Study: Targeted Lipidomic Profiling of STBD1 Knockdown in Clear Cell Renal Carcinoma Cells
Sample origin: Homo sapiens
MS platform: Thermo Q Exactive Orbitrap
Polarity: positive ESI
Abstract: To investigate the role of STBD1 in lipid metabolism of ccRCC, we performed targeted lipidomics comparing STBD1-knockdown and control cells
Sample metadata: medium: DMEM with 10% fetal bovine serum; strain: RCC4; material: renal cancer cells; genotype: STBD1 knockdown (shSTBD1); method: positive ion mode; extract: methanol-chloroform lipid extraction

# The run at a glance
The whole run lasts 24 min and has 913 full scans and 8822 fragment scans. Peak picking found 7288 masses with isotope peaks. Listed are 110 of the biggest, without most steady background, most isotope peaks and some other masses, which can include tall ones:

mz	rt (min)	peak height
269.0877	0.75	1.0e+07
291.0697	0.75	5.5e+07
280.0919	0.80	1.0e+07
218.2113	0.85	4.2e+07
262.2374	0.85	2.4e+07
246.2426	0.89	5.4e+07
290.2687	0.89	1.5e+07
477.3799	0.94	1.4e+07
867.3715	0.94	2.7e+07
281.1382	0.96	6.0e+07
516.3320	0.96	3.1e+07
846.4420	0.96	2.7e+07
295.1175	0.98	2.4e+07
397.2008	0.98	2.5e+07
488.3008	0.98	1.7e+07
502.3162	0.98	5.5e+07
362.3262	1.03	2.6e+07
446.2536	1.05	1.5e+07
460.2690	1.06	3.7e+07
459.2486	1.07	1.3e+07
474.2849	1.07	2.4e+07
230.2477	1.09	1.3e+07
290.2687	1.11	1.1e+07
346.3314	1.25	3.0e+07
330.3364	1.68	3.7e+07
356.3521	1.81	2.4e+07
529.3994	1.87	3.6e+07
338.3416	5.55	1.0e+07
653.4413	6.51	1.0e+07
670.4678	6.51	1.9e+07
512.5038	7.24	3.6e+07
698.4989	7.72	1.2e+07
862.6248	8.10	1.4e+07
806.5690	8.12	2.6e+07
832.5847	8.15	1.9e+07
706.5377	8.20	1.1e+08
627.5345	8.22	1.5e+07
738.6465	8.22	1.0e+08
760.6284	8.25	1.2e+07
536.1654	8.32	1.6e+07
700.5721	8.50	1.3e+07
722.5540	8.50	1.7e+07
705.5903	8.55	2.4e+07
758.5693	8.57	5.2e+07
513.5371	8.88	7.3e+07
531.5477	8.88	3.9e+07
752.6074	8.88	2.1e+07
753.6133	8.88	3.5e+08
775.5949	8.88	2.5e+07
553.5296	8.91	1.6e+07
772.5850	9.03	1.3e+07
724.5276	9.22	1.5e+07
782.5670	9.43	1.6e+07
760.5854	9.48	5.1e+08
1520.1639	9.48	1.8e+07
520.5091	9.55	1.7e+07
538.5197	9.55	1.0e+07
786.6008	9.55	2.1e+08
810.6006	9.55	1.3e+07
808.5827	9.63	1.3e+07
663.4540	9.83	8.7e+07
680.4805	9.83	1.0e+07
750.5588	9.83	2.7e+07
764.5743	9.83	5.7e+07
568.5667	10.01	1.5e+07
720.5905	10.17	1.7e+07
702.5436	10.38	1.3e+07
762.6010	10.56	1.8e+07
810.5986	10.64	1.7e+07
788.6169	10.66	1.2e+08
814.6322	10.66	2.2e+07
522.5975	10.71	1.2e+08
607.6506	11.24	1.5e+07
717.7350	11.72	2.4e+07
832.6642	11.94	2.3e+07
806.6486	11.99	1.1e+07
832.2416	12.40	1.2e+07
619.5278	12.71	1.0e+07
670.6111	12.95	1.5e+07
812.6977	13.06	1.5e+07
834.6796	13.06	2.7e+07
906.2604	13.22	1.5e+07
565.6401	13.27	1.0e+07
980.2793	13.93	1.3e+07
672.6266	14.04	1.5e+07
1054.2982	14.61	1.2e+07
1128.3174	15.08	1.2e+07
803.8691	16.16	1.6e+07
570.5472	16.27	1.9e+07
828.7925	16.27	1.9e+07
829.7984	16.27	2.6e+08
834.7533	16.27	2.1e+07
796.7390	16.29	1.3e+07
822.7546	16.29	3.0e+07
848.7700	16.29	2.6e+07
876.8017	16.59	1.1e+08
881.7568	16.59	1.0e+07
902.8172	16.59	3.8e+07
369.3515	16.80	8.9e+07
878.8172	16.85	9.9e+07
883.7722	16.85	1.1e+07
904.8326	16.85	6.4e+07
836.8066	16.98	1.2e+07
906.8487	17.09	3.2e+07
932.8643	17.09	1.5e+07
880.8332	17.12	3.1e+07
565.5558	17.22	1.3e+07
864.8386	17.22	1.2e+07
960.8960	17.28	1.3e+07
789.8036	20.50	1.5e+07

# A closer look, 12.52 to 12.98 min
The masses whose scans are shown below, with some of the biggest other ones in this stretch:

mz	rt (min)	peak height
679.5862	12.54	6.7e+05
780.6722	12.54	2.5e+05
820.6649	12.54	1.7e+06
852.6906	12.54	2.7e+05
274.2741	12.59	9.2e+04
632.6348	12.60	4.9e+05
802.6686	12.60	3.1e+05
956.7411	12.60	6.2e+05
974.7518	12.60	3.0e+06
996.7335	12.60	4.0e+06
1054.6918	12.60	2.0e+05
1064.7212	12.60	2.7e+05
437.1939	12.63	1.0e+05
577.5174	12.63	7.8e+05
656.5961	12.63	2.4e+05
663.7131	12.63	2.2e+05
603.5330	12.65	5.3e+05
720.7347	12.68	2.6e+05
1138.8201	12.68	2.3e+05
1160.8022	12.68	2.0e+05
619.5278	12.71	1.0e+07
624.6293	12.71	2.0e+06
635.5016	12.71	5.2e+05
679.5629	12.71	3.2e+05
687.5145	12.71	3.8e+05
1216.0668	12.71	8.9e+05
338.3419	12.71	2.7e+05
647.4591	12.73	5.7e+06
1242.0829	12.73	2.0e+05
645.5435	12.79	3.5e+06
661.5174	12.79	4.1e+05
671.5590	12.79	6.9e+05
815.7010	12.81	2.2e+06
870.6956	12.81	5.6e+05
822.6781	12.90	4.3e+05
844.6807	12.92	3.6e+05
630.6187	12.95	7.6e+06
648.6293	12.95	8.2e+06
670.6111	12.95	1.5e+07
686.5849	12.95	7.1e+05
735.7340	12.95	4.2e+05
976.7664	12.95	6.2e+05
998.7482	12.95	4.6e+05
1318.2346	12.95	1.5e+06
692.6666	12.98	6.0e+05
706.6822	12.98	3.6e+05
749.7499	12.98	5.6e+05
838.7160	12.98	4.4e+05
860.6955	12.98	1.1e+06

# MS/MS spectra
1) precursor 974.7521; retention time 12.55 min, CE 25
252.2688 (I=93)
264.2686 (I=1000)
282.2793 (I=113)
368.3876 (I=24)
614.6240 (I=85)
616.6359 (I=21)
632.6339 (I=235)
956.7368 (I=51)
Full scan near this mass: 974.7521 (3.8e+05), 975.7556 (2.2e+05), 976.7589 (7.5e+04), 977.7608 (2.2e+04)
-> Ion formula C54H104NO13+; adduct and structure open.

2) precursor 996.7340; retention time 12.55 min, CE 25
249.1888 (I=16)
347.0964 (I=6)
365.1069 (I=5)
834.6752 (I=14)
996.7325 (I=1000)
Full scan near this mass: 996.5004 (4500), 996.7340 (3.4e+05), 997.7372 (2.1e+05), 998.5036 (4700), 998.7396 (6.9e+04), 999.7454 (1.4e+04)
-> Appears at about the same time as scan 1, and the two masses fit one molecule, C54H103NO13, as [M+H]+ there and [M+Na]+ here. The ion is then C54H103NNaO13+.
Peaks:
- 996.7325 = precursor
- 365.1069 = C12H22NaO11+
- 347.0964 = C12H20NaO10+

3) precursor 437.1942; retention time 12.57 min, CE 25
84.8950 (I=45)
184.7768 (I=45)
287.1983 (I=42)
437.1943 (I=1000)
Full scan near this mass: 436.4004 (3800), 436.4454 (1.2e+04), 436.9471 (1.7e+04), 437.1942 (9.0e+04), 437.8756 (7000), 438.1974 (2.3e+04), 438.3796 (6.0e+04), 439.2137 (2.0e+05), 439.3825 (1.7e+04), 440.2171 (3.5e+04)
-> Best ion formula, uncertain: C24H30NaO6+.

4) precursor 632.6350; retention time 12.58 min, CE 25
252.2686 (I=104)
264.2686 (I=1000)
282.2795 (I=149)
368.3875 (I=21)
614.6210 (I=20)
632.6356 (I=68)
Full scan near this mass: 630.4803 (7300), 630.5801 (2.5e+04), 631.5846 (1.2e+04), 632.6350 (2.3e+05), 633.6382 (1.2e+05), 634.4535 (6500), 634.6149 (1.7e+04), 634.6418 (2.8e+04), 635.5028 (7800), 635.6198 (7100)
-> Ion formula C42H82NO2+; adduct and structure open.

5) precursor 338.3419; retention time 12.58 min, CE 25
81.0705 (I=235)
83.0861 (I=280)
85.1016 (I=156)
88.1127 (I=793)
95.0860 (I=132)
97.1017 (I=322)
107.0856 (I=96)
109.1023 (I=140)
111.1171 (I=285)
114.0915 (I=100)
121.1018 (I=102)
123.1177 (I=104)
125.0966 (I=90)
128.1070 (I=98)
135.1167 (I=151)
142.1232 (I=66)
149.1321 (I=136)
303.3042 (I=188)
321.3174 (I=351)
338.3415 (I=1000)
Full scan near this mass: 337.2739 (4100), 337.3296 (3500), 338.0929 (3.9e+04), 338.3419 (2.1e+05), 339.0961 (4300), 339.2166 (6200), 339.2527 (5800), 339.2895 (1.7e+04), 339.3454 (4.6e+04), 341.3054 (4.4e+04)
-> Likely the lipid FA 22:1 amide (C22H43NO, [M+H]+).
Peaks:
- 338.3415 = precursor
- 321.3174 = C22H41O+
- 142.1232 = C8H16NO+
- 135.1167 = C10H15+
- 128.1070 = C7H14NO+
- 125.0966 = C8H13O+
- 123.1177 = C9H15+
- 121.1018 = C9H13+
- 114.0915 = C6H12NO+
- 111.1171 = C8H15+
- 109.1023 = C8H13+
- 107.0856 = C8H11+
- 97.1017 = C7H13+
- 95.0860 = C7H11+
- 88.1127 = C5H14N+
- 85.1016 = C6H13+
- 83.0861 = C6H11+
- 81.0705 = C6H9+

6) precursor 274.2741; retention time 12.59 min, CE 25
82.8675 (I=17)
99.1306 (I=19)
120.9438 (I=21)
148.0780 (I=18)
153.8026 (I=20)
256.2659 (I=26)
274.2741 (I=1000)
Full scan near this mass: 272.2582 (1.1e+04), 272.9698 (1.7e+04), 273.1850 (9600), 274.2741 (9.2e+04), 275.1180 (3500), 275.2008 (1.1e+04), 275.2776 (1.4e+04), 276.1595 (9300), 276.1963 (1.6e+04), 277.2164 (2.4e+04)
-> Ion formula C16H36NO2+; adduct and structure open.

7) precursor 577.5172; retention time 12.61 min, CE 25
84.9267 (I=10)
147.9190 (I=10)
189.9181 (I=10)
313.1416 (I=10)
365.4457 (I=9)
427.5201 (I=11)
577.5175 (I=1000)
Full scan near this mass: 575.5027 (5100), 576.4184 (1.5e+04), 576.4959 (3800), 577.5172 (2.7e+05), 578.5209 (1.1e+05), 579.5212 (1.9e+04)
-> Likely inorganic or metal-containing ion.

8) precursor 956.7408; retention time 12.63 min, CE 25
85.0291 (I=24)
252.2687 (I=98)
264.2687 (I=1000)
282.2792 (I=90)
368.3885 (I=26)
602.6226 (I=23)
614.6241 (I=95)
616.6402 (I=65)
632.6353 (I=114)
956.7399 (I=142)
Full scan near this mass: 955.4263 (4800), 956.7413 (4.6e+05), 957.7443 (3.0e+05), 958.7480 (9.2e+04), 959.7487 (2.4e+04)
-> Comes out with scan 1, and the two masses fit one molecule, C54H103NO13, as [M+H]+ there and [M+H-H2O]+ here. The ion is then C54H102NO12+.

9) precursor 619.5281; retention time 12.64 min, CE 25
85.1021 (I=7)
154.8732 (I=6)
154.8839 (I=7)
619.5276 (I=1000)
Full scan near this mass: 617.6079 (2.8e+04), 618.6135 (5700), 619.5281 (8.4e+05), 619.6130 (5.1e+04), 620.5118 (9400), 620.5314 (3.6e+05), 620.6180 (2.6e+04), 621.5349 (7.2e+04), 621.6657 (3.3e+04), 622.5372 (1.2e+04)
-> Ion formula C37H72NaO5+; adduct and structure open. A better scan would help confirm this.

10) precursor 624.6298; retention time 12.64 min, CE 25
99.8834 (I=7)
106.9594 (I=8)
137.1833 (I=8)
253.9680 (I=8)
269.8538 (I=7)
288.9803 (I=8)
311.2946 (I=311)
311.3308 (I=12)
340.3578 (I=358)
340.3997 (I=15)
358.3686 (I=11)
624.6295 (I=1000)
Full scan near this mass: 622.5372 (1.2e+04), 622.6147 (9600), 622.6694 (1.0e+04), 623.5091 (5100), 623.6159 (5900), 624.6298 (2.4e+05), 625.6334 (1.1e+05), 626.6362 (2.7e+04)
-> Ion formula C40H82NO3+; adduct and structure open.

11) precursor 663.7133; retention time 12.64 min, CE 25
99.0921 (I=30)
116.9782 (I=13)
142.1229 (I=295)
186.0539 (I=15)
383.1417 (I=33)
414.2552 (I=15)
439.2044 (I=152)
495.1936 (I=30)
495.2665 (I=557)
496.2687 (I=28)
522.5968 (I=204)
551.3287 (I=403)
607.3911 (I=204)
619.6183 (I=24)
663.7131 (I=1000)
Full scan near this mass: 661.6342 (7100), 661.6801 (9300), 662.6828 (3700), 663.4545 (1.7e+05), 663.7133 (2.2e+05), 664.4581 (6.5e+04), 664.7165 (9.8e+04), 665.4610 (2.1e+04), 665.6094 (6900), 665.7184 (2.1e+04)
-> Small ions: 142.1229 C8H16NO+, 99.0921 C5H11N2+.

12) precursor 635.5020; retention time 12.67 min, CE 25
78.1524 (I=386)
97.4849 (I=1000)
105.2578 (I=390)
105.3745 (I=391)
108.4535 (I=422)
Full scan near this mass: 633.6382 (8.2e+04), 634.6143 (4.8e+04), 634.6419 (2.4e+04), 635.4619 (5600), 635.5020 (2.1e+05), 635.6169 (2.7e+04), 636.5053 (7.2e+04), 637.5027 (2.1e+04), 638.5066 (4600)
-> Elutes with scan 9, and the two masses fit one molecule, C37H72O5, as [M+Na]+ there and [M+K]+ here. So this ion is probably C37H72KO5+.

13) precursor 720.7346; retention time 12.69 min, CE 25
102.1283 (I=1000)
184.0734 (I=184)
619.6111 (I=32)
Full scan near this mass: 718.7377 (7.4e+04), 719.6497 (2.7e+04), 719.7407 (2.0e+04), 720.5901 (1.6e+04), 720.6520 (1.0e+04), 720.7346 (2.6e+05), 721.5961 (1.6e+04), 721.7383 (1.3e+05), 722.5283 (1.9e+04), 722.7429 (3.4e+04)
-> Small ions: 102.1283 C6H16N+. Candidate ion formulas, none certain: C46H94N3O2+ 0.12.

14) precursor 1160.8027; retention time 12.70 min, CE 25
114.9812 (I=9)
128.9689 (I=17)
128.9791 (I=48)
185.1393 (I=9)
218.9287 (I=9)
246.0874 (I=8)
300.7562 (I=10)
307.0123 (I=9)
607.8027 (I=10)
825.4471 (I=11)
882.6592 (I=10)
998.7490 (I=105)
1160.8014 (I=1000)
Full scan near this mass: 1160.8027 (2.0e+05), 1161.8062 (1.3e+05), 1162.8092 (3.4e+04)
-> [M+Na]+ of C60H115NO18; a weak lead is iGb3Cer d18:0/24:0, CCCCCCCCCCCCCCCCCCCCCCCC(=O)NC(COC1OC(CO)C(OC2OC(CO)C(O)C(OC3OC(CO)C(O)C(O)C3O)C2O)C(O)C1O)C(O)CCCCCCCCCCCCCCC or something close to it. Class: Sphingolipids. Another ion of the same compound would help confirm this.
Peaks:
- 1160.8014 = precursor
- 825.4471 = C37H70NaO18+
- 128.9791 = C2H2NaO5+

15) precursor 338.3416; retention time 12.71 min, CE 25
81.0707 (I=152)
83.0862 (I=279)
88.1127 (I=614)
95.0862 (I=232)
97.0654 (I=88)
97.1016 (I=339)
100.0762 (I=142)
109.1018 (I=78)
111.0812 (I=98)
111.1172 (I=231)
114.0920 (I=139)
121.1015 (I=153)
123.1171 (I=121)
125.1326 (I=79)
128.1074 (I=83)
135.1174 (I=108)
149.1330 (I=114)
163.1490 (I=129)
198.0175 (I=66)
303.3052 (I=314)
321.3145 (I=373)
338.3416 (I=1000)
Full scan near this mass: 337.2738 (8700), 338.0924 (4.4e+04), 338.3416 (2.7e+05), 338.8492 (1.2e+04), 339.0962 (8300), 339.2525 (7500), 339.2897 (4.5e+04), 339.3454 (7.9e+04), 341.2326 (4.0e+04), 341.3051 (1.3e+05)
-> Likely formula C22H43NO ([M+H]+, ion C22H44NO+). Class: Fatty Acyls.
Peaks:
- 338.3416 = precursor
- 303.3052 = C22H39+
- 163.1490 = C12H19+
- 149.1330 = C11H17+
- 135.1174 = C10H15+
- 128.1074 = C7H14NO+
- 125.1326 = C9H17+
- 123.1171 = C9H15+
- 121.1015 = C9H13+
- 114.0920 = C6H12NO+
- 111.1172 = C8H15+
- 111.0812 = C7H11O+
- 109.1018 = C8H13+
- 100.0762 = C5H10NO+
- 97.1016 = C7H13+
- 97.0654 = C6H9O+
- 95.0862 = C7H11+
- 88.1127 = C5H14N+
- 83.0862 = C6H11+
- 81.0707 = C6H9+

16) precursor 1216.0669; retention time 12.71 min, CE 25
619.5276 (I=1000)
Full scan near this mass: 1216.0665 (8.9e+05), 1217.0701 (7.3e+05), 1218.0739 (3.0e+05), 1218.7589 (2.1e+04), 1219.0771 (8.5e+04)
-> Appears at about the same time as scan 9, and the two masses fit one molecule, C37H72O5, as [M+Na]+ there and [2M+Na]+ here. The ion is then C74H144NaO10+.

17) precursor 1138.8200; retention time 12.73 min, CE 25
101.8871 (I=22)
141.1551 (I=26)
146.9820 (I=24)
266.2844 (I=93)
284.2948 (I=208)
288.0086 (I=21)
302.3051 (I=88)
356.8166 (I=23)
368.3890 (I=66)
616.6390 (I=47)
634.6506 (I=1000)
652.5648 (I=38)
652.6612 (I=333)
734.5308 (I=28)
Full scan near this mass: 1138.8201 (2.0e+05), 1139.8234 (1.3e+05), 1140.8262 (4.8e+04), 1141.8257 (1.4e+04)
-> Elutes with scan 14, and the two masses fit one molecule, C60H115NO18, as [M+Na]+ there and [M+H]+ here. That would make the ion C60H116NO18+.
Possible structures for C60H115NO18 [M+H]+ (probability):
- Gb3Cer d18:0/24:0, CCCCCCCCCCCCCCCCCCCCCCCC(=O)NC(COC1OC(CO)C(OC2OC(CO)C(OC3OC(CO)C(O)C(O)C3O)C(O)C2O)C(O)C1O)C(O)CCCCCCCCCCCCCCC, p=0.17
- iGb3Cer d18:0/24:0, CCCCCCCCCCCCCCCCCCCCCCCC(=O)NC(COC1OC(CO)C(OC2OC(CO)C(O)C(OC3OC(CO)C(O)C(O)C3O)C2O)C(O)C1O)C(O)CCCCCCCCCCCCCCC, p=0.14
- none of these, p=0.69
Peaks:
- 652.6612 = C42H86NO3+
- 634.6506 = C42H84NO2+

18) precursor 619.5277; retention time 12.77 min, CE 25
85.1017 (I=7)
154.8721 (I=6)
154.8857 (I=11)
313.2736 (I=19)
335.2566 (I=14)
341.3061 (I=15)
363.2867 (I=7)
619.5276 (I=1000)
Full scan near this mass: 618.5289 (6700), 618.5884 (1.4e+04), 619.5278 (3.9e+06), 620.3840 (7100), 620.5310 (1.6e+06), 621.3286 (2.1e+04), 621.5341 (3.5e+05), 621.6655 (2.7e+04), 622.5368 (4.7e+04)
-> Ion formula C37H72NaO5+; adduct and structure open. A better scan would help confirm this.

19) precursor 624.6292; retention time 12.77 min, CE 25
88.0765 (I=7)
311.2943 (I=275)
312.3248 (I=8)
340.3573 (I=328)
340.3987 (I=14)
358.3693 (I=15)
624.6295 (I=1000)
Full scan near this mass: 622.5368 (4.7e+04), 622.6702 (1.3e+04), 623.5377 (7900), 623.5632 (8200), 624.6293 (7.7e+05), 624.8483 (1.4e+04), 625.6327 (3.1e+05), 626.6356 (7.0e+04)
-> Best ion formula, uncertain: C40H82NO3+. A better scan would help confirm this.

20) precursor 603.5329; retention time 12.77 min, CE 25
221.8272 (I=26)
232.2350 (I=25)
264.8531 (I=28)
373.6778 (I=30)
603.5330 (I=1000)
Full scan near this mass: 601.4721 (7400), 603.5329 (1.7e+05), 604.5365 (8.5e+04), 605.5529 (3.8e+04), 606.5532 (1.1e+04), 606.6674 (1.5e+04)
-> Likely inorganic or metal-containing ion.

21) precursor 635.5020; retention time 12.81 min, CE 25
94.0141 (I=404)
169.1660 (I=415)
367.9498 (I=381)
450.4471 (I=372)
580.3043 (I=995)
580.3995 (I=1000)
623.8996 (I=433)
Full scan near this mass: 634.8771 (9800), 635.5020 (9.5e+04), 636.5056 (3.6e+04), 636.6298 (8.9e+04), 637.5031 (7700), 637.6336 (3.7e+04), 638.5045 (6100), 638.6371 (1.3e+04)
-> Appears at about the same time as scan 9, and together they fit one molecule, C37H72O5, as [M+Na]+ there and [M+K]+ here. That would make the ion C37H72KO5+.

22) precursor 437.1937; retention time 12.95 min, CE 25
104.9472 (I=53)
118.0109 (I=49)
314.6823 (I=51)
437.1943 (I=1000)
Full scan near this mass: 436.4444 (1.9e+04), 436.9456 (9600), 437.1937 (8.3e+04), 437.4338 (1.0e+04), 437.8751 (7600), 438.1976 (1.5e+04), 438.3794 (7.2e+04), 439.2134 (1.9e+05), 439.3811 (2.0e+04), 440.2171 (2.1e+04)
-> Best ion formula, uncertain: C24H30NaO6+. Another ion of the same compound would help confirm this.

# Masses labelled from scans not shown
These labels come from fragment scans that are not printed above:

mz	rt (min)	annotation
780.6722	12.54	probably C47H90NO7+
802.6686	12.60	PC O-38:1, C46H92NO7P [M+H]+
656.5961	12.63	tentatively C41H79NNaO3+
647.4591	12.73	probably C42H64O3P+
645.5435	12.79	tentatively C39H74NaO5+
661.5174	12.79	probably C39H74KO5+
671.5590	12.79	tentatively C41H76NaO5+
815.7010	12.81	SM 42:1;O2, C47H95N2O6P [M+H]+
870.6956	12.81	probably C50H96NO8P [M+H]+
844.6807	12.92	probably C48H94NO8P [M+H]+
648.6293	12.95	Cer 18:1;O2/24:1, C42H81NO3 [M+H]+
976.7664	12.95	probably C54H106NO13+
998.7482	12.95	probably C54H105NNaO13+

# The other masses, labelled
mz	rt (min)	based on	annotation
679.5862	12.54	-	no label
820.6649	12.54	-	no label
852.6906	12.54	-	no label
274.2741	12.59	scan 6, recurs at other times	probably C16H36NO2+ (perhaps background, or a peak's tail)
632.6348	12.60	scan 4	probably C42H82NO2+
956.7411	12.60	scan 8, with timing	probably [M+H-H2O]+ of the molecule that gives 974.7518 (C54H103NO13)
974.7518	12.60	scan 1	probably C54H104NO13+, which with 996.7335 and 956.7411 fits [M+H]+ of C54H103NO13
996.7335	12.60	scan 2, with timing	probably [M+Na]+ of the molecule that gives 974.7518 (C54H103NO13)
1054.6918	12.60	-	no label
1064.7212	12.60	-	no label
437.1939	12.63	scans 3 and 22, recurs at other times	tentatively C24H30NaO6+ (perhaps background, or a peak's tail)
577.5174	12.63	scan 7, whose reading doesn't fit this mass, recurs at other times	no label (perhaps background, or a peak's tail)
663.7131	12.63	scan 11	no label
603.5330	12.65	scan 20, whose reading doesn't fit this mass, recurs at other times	no label (perhaps background, or a peak's tail)
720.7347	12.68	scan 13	no label
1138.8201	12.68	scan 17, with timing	probably [M+H]+ of the molecule that gives 1160.8022 (tentatively iGb3Cer d18:0/24:0 or an isomer)
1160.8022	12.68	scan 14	tentatively iGb3Cer d18:0/24:0 or an isomer, C60H115NO18 [M+Na]+
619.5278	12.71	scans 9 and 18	probably C37H72NaO5+, which with 635.5016 and 1216.0668 fits [M+Na]+ of C37H72O5
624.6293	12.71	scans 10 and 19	probably C40H82NO3+
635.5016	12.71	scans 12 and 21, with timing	probably [M+K]+ of the molecule that gives 619.5278 (C37H72O5)
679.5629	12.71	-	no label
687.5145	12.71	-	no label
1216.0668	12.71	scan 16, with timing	probably [2M+Na]+ of the molecule that gives 619.5278 (C37H72O5)
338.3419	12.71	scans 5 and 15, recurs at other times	likely FA 22:1 amide, C22H43NO [M+H]+, usually a lab contaminant (perhaps background, or a peak's tail)
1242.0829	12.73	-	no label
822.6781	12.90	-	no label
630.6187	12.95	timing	probably [M+H-H2O]+ of the molecule that gives 648.6293 (Cer 18:1;O2/24:1)
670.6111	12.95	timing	probably [M+Na]+ of the molecule that gives 648.6293 (Cer 18:1;O2/24:1)
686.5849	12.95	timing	probably [M+K]+ of the molecule that gives 648.6293 (Cer 18:1;O2/24:1)
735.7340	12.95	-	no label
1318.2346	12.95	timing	probably [2M+Na]+ of the molecule that gives 648.6293 (Cer 18:1;O2/24:1)
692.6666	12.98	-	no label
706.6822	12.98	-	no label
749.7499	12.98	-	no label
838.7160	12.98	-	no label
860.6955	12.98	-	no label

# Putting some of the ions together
- At 12.60 min, 3 masses probably come from one molecule, C54H103NO13: 974.7518 [M+H]+, 996.7335 [M+Na]+ and 956.7411 [M+H-H2O]+.
- At 12.68 min, 2 masses probably come from one molecule, tentatively iGb3Cer d18:0/24:0 or an isomer (C60H115NO18): 1160.8022 [M+Na]+ and 1138.8201 [M+H]+.
- At 12.71 min, 3 masses probably come from one molecule, C37H72O5: 619.5278 [M+Na]+, 635.5016 [M+K]+ and 1216.0668 [2M+Na]+.
- At 12.95 min, 5 masses probably come from one molecule, Cer 18:1;O2/24:1 (C42H81NO3): 648.6293 [M+H]+, 670.6111 [M+Na]+, 686.5849 [M+K]+, 630.6187 [M+H-H2O]+ and 1318.2346 [2M+Na]+.